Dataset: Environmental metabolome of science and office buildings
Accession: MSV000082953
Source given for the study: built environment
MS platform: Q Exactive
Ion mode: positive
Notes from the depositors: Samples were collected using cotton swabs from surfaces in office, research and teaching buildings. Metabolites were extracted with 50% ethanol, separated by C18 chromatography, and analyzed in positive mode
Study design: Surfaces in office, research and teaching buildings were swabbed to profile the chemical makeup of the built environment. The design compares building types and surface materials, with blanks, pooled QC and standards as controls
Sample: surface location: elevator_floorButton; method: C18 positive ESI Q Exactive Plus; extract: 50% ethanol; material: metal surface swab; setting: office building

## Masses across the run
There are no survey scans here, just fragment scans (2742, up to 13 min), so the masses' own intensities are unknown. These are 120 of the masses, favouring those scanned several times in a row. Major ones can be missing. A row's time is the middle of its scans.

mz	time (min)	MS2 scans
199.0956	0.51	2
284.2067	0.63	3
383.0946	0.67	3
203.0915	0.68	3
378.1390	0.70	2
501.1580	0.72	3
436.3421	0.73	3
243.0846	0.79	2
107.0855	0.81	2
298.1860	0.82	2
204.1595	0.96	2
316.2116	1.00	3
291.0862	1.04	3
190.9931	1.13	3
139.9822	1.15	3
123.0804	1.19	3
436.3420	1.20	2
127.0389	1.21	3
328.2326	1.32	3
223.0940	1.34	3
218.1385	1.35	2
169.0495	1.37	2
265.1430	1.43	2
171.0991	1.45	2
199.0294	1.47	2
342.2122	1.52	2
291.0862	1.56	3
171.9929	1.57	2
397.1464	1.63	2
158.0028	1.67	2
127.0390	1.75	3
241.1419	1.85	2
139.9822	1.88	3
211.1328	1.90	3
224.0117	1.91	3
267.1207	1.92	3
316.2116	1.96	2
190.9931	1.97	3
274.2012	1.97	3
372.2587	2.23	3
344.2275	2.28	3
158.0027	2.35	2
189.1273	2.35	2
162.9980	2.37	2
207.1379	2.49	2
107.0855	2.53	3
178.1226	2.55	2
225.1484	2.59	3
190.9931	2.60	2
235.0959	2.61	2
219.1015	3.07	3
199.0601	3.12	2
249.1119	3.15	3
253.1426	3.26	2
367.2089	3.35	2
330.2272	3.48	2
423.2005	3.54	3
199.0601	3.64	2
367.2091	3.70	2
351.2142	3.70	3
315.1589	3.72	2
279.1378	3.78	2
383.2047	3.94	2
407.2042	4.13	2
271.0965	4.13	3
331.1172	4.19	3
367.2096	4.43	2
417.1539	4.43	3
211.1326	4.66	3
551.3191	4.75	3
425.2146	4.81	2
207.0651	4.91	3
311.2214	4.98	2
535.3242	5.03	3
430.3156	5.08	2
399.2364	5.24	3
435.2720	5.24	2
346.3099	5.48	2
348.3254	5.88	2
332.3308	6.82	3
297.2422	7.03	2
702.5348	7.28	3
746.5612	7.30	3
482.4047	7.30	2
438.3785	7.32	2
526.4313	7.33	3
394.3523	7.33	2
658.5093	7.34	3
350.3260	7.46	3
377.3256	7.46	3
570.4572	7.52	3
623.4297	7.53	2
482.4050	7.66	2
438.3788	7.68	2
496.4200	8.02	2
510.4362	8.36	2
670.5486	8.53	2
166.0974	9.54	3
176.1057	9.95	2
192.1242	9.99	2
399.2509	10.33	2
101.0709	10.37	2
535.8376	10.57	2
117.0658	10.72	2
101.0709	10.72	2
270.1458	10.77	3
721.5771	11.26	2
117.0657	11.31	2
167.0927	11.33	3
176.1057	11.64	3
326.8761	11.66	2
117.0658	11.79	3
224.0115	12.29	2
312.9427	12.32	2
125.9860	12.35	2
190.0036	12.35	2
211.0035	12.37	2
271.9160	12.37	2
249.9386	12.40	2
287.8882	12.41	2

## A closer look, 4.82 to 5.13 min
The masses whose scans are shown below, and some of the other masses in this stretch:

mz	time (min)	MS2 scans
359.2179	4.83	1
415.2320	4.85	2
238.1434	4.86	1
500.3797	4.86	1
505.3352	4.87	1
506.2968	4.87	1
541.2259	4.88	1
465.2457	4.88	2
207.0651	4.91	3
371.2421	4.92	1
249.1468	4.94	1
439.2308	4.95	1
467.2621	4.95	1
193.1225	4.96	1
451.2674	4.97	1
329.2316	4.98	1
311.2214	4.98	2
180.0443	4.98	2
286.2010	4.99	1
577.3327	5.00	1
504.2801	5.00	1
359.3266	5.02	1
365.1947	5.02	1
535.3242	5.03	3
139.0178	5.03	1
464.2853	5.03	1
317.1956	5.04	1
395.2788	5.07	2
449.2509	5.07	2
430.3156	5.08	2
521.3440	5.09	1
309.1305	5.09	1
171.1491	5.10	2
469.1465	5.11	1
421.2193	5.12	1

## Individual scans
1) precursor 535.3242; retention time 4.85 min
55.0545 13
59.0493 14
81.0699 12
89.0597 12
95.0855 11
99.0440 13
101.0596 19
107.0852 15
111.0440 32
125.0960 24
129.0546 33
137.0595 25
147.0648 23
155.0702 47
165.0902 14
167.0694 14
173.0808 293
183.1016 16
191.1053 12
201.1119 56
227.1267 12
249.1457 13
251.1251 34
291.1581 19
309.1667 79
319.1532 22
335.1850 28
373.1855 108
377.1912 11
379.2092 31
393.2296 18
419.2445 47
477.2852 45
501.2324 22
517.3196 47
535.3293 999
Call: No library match. Candidate ion formulas, none certain: C28H48NaO8+ 0.19. Low-mass fragments fit 173.0808 C8H13O4+, 155.0702 C8H11O3+, 129.0546 C6H9O3+, 125.0960 C8H13O+, 111.0440 C6H7O2+, 107.0852 C8H11+, 101.0596 C5H9O2+.

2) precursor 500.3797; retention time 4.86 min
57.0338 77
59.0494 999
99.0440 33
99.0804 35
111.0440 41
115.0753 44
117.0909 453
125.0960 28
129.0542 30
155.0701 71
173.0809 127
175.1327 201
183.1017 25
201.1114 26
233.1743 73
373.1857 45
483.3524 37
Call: Tentatively PPG (8), CC(O)COC(C)COC(C)COC(C)COC(C)COC(C)COC(C)COC(C)CO (C24H50O9, [M+NH4]+). (p = 0.69).
Peaks: 57.0338: C3H5O+; 59.0494: C3H7O+; 111.0440: C6H7O2+; 115.0753: C6H11O2+; 117.0909: C6H13O2+; 155.0701: C8H11O3+; 173.0809: C8H13O4+; 175.1327: C9H19O3+; 233.1743: C12H25O4+
Structure candidates for C24H50O9 [M+NH4]+, most likely first: PPG (8), CC(O)COC(C)COC(C)COC(C)COC(C)COC(C)COC(C)COC(C)CO (0.69); CC(O)COC(C)COC(C)COC(C)COCC(C)OCC(C)OCC(C)OCC(C)O (0.06); not listed (0.25)

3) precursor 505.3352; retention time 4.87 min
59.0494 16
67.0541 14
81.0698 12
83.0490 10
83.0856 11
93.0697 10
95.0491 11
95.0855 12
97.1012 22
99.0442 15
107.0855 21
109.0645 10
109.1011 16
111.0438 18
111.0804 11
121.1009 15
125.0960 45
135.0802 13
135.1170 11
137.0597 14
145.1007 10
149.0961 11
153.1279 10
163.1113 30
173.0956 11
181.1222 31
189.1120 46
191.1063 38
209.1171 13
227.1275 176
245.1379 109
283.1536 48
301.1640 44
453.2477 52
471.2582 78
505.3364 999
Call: Comes out with scan 2, and together they fit one molecule, C24H50O9, as [M+NH4]+ there and [M+Na]+ here. [M+Na]+ of C24H50O9, probably PPG (8), CC(O)COC(C)COC(C)COC(C)COC(C)COC(C)COC(C)COC(C)CO. (p = 0.74). Class: Organooxygen compounds. This ion alone may not settle the call.
Peaks: 59.0494: C3H7O+; 67.0541: C5H7+; 81.0698: C6H9+; 83.0490: C5H7O+; 83.0856: C6H11+; 93.0697: C7H9+; 95.0491: C6H7O+; 95.0855: C7H11+; 97.1012: C7H13+; 99.0442: C5H7O2+; 107.0855: C8H11+; 109.0645: C7H9O+; 109.1011: C8H13+; 111.0438: C6H7O2+; 111.0804: C7H11O+; 121.1009: C9H13+; 125.0960: C8H13O+; 135.0802: C9H11O+; 135.1170: C10H15+; 137.0597: C8H9O2+; 145.1007: C11H13+; 149.0961: C10H13O+; 153.1279: C10H17O+; 163.1113: C11H15O+; 173.0956: C12H13O+; 181.1222: C11H17O2+; 189.1120: C9H17O4+; 191.1063: C12H15O2+; 209.1171: C12H17O3+; 227.1275: C12H19O4+; 245.1379: C12H21O5+; 505.3364: C24H50NaO9+ precursor

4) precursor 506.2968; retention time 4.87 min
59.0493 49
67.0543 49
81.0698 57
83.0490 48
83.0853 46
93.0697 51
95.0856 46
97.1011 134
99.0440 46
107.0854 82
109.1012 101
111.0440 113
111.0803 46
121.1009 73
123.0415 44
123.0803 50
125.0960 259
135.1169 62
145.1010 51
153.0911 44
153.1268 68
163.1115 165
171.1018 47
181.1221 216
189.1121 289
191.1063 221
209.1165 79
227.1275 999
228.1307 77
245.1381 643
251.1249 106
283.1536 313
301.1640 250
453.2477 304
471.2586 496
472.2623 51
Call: Ion formula probably C24H44NO10+. (p = 0.88).
Peaks: 59.0493: C3H7O+; 67.0543: C5H7+; 81.0698: C6H9+; 83.0490: C5H7O+; 83.0853: C6H11+; 93.0697: C7H9+; 95.0856: C7H11+; 97.1011: C7H13+; 99.0440: C5H7O2+; 107.0854: C8H11+; 109.1012: C8H13+; 111.0440: C6H7O2+; 111.0803: C7H11O+; 121.1009: C9H13+; 123.0803: C8H11O+; 125.0960: C8H13O+; 135.1169: C10H15+; 145.1010: C11H13+; 153.0911: C9H13O2+; 153.1268: C10H17O+; 163.1115: C11H15O+; 171.1018: C9H15O3+; 181.1221: C11H17O2+; 189.1121: C9H17O4+; 191.1063: C12H15O2+; 209.1165: C12H17O3+; 227.1275: C12H19O4+; 245.1381: C12H21O5+; 283.1536: C15H23O5+; 301.1640: C15H25O6+; 453.2477: C24H37O8+ loss of 2 H2O + NH3; 471.2586: C24H39O9+ loss of H2O + NH3

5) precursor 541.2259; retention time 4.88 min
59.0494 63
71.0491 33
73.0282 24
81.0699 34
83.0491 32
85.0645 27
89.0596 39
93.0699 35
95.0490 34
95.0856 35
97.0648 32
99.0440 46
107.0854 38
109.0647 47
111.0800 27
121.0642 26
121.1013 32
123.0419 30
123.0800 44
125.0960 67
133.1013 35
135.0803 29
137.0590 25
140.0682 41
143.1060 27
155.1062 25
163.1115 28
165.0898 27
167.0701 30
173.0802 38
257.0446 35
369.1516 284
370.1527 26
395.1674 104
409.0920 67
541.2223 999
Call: C24H38NaO12+; most likely C24H38O12 as [M+Na]+. No structure assigned. (p = 0.88). Class: Carboxylic acids and derivatives. This scan alone may not settle the call.
Peaks: 59.0494: C3H7O+; 71.0491: C4H7O+; 73.0282: C3H5O2+; 81.0699: C6H9+; 83.0491: C5H7O+; 85.0645: C5H9O+; 89.0596: C4H9O2+; 93.0699: C7H9+; 95.0490: C6H7O+; 95.0856: C7H11+; 97.0648: C6H9O+; 99.0440: C5H7O2+; 107.0854: C8H11+; 109.0647: C7H9O+; 111.0800: C7H11O+; 121.0642: C8H9O+; 121.1013: C9H13+; 123.0419: C5H8NaO2+; 123.0800: C8H11O+; 125.0960: C8H13O+; 133.1013: C10H13+; 135.0803: C9H11O+; 137.0590: C8H9O2+; 143.1060: C8H15O2+; 155.1062: C9H15O2+; 163.1115: C11H15O+; 167.0701: C9H11O3+; 173.0802: C8H13O4+; 257.0446: C14H9O5+; 369.1516: C16H26NaO8+; 395.1674: C18H28NaO8+; 541.2223: C24H38NaO12+ precursor
Structure candidates for C24H38O12 [M+Na]+, most likely first: O=C(O)CCCCC(=O)OCCOC(=O)CCCCCCC(=O)OCCOC(=O)CCCCC(=O)O (in silico) (0.12); not listed (0.88)

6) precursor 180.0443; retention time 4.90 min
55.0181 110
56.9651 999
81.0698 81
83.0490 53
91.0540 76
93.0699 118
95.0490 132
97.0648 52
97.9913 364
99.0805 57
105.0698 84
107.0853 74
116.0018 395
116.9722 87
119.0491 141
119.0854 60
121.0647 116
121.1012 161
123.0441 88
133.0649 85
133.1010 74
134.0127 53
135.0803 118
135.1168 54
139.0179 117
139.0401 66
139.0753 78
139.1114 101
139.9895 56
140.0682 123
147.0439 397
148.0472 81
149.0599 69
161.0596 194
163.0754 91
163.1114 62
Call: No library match. No confident formula. Low-mass fragments fit 105.0698 C8H9+, 55.0181 C3H3O+.

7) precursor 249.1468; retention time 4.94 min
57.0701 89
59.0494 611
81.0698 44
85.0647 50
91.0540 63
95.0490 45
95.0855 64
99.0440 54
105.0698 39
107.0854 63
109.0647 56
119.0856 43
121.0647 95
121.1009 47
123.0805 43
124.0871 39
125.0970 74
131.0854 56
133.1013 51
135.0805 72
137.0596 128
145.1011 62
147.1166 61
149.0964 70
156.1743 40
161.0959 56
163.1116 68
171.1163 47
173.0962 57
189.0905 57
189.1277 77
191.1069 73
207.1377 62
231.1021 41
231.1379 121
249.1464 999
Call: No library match. No confident formula. Low-mass fragments fit 171.1163 C13H15+, 163.1116 C11H15O+, 147.1166 C11H15+, 145.1011 C11H13+, 137.0596 C8H9O2+, 135.0805 C9H11O+, 133.1013 C10H13+, 131.0854 C10H11+, 124.0871 C6H10N3+, 123.0805 C8H11O+, 121.1009 C9H13+, 121.0647 C8H9O+, 119.0856 C9H11+, 109.0647 C7H9O+, 107.0854 C8H11+, 105.0698 C8H9+, 99.0440 C5H7O2+, 95.0855 C7H11+, 95.0490 C6H7O+, 91.0540 C7H7+, 85.0647 C5H9O+, 81.0698 C6H9+, 59.0494 C3H7O+, 57.0701 C4H9+.

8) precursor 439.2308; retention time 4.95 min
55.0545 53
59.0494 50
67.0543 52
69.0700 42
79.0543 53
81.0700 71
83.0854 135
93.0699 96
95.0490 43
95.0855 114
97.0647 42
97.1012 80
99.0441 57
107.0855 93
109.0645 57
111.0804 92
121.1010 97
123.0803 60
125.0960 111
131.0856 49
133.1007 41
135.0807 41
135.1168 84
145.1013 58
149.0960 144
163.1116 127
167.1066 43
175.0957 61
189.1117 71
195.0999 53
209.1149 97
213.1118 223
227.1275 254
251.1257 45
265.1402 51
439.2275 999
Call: Ion formula probably C21H36NaO8+. This scan alone may not settle the call. (p = 0.68).
Peaks: 55.0545: C4H7+; 59.0494: C3H7O+; 67.0543: C5H7+; 69.0700: C5H9+; 79.0543: C6H7+; 81.0700: C6H9+; 83.0854: C6H11+; 93.0699: C7H9+; 95.0490: C6H7O+; 95.0855: C7H11+; 97.0647: C6H9O+; 97.1012: C7H13+; 99.0441: C5H7O2+; 107.0855: C8H11+; 109.0645: C7H9O+; 111.0804: C7H11O+; 121.1010: C9H13+; 123.0803: C8H11O+; 125.0960: C8H13O+; 131.0856: C10H11+; 133.1007: C10H13+; 135.0807: C9H11O+; 135.1168: C10H15+; 145.1013: C11H13+; 149.0960: C10H13O+; 163.1116: C11H15O+; 167.1066: C10H15O2+; 175.0957: C8H15O4+; 189.1117: C9H17O4+; 195.0999: C9H16NaO3+; 209.1149: C10H18NaO3+; 213.1118: C11H17O4+; 227.1275: C12H19O4+; 251.1257: C12H20NaO4+; 265.1402: C13H22NaO4+; 439.2275: C21H36NaO8+ precursor

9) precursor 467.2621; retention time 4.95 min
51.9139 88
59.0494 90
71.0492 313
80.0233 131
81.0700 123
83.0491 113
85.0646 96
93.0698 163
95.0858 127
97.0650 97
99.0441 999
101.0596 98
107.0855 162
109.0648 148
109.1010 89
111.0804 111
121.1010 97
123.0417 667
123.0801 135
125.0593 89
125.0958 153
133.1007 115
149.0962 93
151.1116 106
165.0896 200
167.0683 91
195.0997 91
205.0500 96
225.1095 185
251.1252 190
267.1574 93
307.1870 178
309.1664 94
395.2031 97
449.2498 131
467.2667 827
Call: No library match. Candidate ion formulas, none certain: C23H40NaO8+ 0.25. Low-mass fragments fit 151.1116 C10H15O+, 149.0962 C10H13O+, 133.1007 C10H13+, 125.0958 C8H13O+, 125.0593 C7H9O2+, 123.0801 C8H11O+, 121.1010 C9H13+, 111.0804 C7H11O+, 109.1010 C8H13+, 109.0648 C7H9O+, 107.0855 C8H11+, 101.0596 C5H9O2+, 99.0441 C5H7O2+, 97.0650 C6H9O+, 95.0858 C7H11+, 93.0698 C7H9+, 85.0646 C5H9O+, 83.0491 C5H7O+, 81.0700 C6H9+, 71.0492 C4H7O+, 59.0494 C3H7O+.

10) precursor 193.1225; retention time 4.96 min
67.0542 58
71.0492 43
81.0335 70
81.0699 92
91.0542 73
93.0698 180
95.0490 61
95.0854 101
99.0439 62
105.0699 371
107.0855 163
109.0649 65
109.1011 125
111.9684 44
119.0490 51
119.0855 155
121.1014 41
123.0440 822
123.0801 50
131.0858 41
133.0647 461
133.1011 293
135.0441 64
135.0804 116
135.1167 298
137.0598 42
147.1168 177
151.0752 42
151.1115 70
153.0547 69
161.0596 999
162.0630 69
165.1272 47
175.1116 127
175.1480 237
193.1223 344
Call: The ion is C12H17O2+. (p = 1.00).
Peaks: 67.0542: C5H7+; 71.0492: C4H7O+; 81.0335: C5H5O+; 81.0699: C6H9+; 91.0542: C7H7+; 93.0698: C7H9+; 95.0490: C6H7O+ loss of C6H10O; 95.0854: C7H11+ loss of C5H6O2; 99.0439: C5H7O2+ loss of C7H10; 105.0699: C8H9+ loss of C4H8O2; 107.0855: C8H11+ loss of C4H6O2; 109.0649: C7H9O+ loss of C5H8O; 109.1011: C8H13+ loss of C4H4O2; 119.0490: C8H7O+ loss of C4H10O; 119.0855: C9H11+ loss of C3H6O2; 121.1014: C9H13+ loss of C3H4O2; 123.0440: C7H7O2+ loss of C5H10; 123.0801: C8H11O+ loss of C4H6O; 131.0858: C10H11+ loss of C2H6O2; 133.0647: C9H9O+ loss of C3H8O; 133.1011: C10H13+ loss of C2H4O2; 135.0441: C8H7O2+ loss of C4H10; 135.0804: C9H11O+ loss of C3H6O; 135.1167: C10H15+ loss of C2H2O2; 137.0598: C8H9O2+ loss of C4H8; 147.1168: C11H15+ loss of CH2O2; 151.0752: C9H11O2+ loss of C3H6; 151.1115: C10H15O+ loss of C2H2O; 165.1272: C11H17O+ loss of CO; 175.1116: C12H15O+ loss of H2O; 193.1223: C12H17O2+ precursor

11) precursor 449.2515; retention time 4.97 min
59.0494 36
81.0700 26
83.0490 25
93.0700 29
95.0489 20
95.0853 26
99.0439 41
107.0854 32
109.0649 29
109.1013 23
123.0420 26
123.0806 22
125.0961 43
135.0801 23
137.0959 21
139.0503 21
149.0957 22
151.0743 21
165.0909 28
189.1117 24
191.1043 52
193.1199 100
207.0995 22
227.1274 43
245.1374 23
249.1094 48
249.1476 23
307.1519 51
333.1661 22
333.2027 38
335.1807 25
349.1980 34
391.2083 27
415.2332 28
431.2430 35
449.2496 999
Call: Ion formula probably C23H38NaO7+. This scan alone may not settle the call. (p = 0.72).
Peaks: 59.0494: C3H7O+; 81.0700: C6H9+; 83.0490: C5H7O+; 93.0700: C7H9+; 95.0489: C6H7O+; 95.0853: C7H11+; 99.0439: C5H7O2+; 107.0854: C8H11+; 109.0649: C7H9O+; 109.1013: C8H13+; 123.0420: C5H8NaO2+; 123.0806: C8H11O+; 125.0961: C8H13O+; 135.0801: C9H11O+; 137.0959: C9H13O+; 149.0957: C10H13O+; 151.0743: C9H11O2+; 165.0909: C10H13O2+; 189.1117: C9H17O4+; 191.1043: C10H16NaO2+; 193.1199: C10H18NaO2+; 207.0995: C10H16NaO3+; 227.1274: C12H19O4+; 245.1374: C12H21O5+; 249.1094: C12H18NaO4+; 249.1476: C15H21O3+; 307.1519: C15H24NaO5+; 333.1661: C17H26NaO5+; 333.2027: C18H30NaO4+; 349.1980: C18H30NaO5+; 391.2083: C20H32NaO6+ loss of C3H6O; 449.2496: C23H38NaO7+ precursor

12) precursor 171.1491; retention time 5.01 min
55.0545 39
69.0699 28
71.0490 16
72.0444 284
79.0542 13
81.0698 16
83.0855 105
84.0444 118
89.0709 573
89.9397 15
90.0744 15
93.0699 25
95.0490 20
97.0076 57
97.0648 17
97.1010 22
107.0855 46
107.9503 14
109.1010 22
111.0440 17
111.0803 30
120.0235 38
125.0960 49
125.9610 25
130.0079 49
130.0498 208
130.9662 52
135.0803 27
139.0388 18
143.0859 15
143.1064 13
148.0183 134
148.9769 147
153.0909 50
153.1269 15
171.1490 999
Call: C9H19N2O+; most likely C9H18N2O as [M+H]+. No structure assigned. (p = 0.90).
Peaks: 55.0545: C4H7+; 69.0699: C5H9+; 72.0444: C3H6NO+ loss of C6H13N; 83.0855: C6H11+ loss of C3H8N2O; 84.0444: C4H6NO+ loss of C5H13N; 89.0709: C3H9N2O+ loss of C6H10; 93.0699: C7H9+; 107.0855: C8H11+; 111.0803: C7H11O+ loss of C2H8N2; 125.0960: C8H13O+ loss of CH6N2; 171.1490: C9H19N2O+ precursor
Structure candidates for C9H18N2O [M+H]+, most likely first: 3-Cyclohexyl-1,1-dimethylurea, CN(C)C(=O)NC1CCCCC1 (0.14); not listed (0.86)

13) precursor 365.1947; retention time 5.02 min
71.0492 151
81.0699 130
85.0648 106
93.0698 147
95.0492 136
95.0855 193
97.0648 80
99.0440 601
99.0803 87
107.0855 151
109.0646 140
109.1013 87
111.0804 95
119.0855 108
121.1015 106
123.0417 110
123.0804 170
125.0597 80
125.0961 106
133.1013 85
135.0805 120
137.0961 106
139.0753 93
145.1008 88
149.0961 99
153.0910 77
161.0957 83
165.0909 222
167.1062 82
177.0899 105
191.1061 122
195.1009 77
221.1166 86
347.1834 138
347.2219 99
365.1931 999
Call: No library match. Candidate ion formulas, none certain: C20H29O6+ 0.70. The first would be C20H28O6 as [M+H]+. Under C20H29O6+: fragments: 221.1166 C13H17O3+, 195.1009 C11H15O3+, 191.1061 C12H15O2+, 177.0899 C11H13O2+, 167.1062 C10H15O2+, 165.0909 C10H13O2+, 161.0957 C11H13O+, 153.0910 C9H13O2+, 149.0961 C10H13O+, 145.1008 C11H13+, 139.0753 C8H11O2+, 137.0961 C9H13O+, 135.0805 C9H11O+, 133.1013 C10H13+, 125.0961 C8H13O+, 125.0597 C7H9O2+, 123.0804 C8H11O+, 121.1015 C9H13+, 119.0855 C9H11+, 111.0804 C7H11O+, 109.1013 C8H13+, 109.0646 C7H9O+, 107.0855 C8H11+, 99.0803 C6H11O+, 99.0440 C5H7O2+, 97.0648 C6H9O+, 95.0855 C7H11+, 95.0492 C6H7O+, 93.0698 C7H9+, 85.0648 C5H9O+, 81.0699 C6H9+, 71.0492 C4H7O+. Mass differences fit H2O to 347.1834.

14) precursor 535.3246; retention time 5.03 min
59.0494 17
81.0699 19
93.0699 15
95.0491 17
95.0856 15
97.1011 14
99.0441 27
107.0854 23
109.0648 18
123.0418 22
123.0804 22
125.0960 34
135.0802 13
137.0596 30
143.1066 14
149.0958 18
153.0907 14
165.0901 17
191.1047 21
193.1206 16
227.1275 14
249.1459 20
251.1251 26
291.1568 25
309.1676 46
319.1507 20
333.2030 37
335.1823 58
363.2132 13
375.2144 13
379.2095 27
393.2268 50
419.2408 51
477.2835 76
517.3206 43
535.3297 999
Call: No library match. Candidate ion formulas, none certain: C28H48NaO8+ 0.09. Low-mass fragments fit 149.0958 C10H13O+, 143.1066 C8H15O2+, 137.0596 C8H9O2+, 135.0802 C9H11O+, 125.0960 C8H13O+, 123.0804 C8H11O+, 109.0648 C7H9O+, 107.0854 C8H11+, 99.0441 C5H7O2+, 97.1011 C7H13+, 95.0856 C7H11+, 95.0491 C6H7O+, 93.0699 C7H9+, 81.0699 C6H9+, 59.0494 C3H7O+.

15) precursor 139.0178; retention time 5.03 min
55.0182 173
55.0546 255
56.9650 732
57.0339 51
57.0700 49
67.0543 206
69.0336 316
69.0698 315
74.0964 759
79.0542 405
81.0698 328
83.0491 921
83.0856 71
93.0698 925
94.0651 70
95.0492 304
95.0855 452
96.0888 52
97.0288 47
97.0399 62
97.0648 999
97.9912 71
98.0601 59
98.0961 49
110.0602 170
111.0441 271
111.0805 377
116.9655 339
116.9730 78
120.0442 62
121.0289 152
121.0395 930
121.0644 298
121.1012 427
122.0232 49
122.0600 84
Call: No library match. No confident formula. Low-mass fragments fit 57.0339 C3H5O+, 55.0546 C4H7+.

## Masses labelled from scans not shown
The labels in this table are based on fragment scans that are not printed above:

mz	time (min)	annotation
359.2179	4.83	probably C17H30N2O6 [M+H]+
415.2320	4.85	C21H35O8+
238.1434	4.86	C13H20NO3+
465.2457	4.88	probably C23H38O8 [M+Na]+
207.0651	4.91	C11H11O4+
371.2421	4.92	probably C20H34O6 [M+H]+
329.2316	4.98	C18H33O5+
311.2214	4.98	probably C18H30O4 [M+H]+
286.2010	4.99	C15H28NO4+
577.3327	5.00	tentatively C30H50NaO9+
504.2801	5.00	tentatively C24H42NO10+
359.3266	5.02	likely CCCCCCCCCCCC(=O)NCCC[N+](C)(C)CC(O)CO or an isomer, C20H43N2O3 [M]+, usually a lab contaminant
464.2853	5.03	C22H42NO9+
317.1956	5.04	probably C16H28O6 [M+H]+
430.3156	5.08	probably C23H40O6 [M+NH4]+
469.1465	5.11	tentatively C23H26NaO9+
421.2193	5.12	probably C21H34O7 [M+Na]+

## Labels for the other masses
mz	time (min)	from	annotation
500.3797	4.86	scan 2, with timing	probably [M+NH4]+ of the molecule that gives 505.3352 (likely PPG (8)), usually a lab contaminant
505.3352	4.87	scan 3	likely PPG (8), C24H50O9 [M+Na]+, usually a lab contaminant
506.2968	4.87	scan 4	tentatively C24H44NO10+
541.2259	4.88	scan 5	probably C24H38O12 [M+Na]+
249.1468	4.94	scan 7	unassigned
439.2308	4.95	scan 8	tentatively C21H36NaO8+
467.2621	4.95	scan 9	unassigned
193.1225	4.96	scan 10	C12H17O2+
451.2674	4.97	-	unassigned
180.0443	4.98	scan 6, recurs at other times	unassigned (perhaps background, or a peak's tail)
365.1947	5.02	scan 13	unassigned
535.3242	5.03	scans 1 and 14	unassigned
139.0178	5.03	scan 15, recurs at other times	unassigned (perhaps background, or a peak's tail)
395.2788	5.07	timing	probably [M+H-H2O]+ of the molecule that gives 430.3156 (C23H40O6)
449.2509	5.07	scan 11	tentatively C23H38NaO7+
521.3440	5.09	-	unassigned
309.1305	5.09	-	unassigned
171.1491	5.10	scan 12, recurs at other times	probably C9H18N2O [M+H]+ (perhaps background, or a peak's tail)

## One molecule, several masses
- At 4.87 min, 2 masses probably come from one molecule, likely PPG (8) (C24H50O9), usually a lab contaminant: 505.3352 [M+Na]+ and 500.3797 [M+NH4]+.
- At 5.08 min, 2 masses probably come from one molecule, C23H40O6: 430.3156 [M+NH4]+ and 395.2788 [M+H-H2O]+.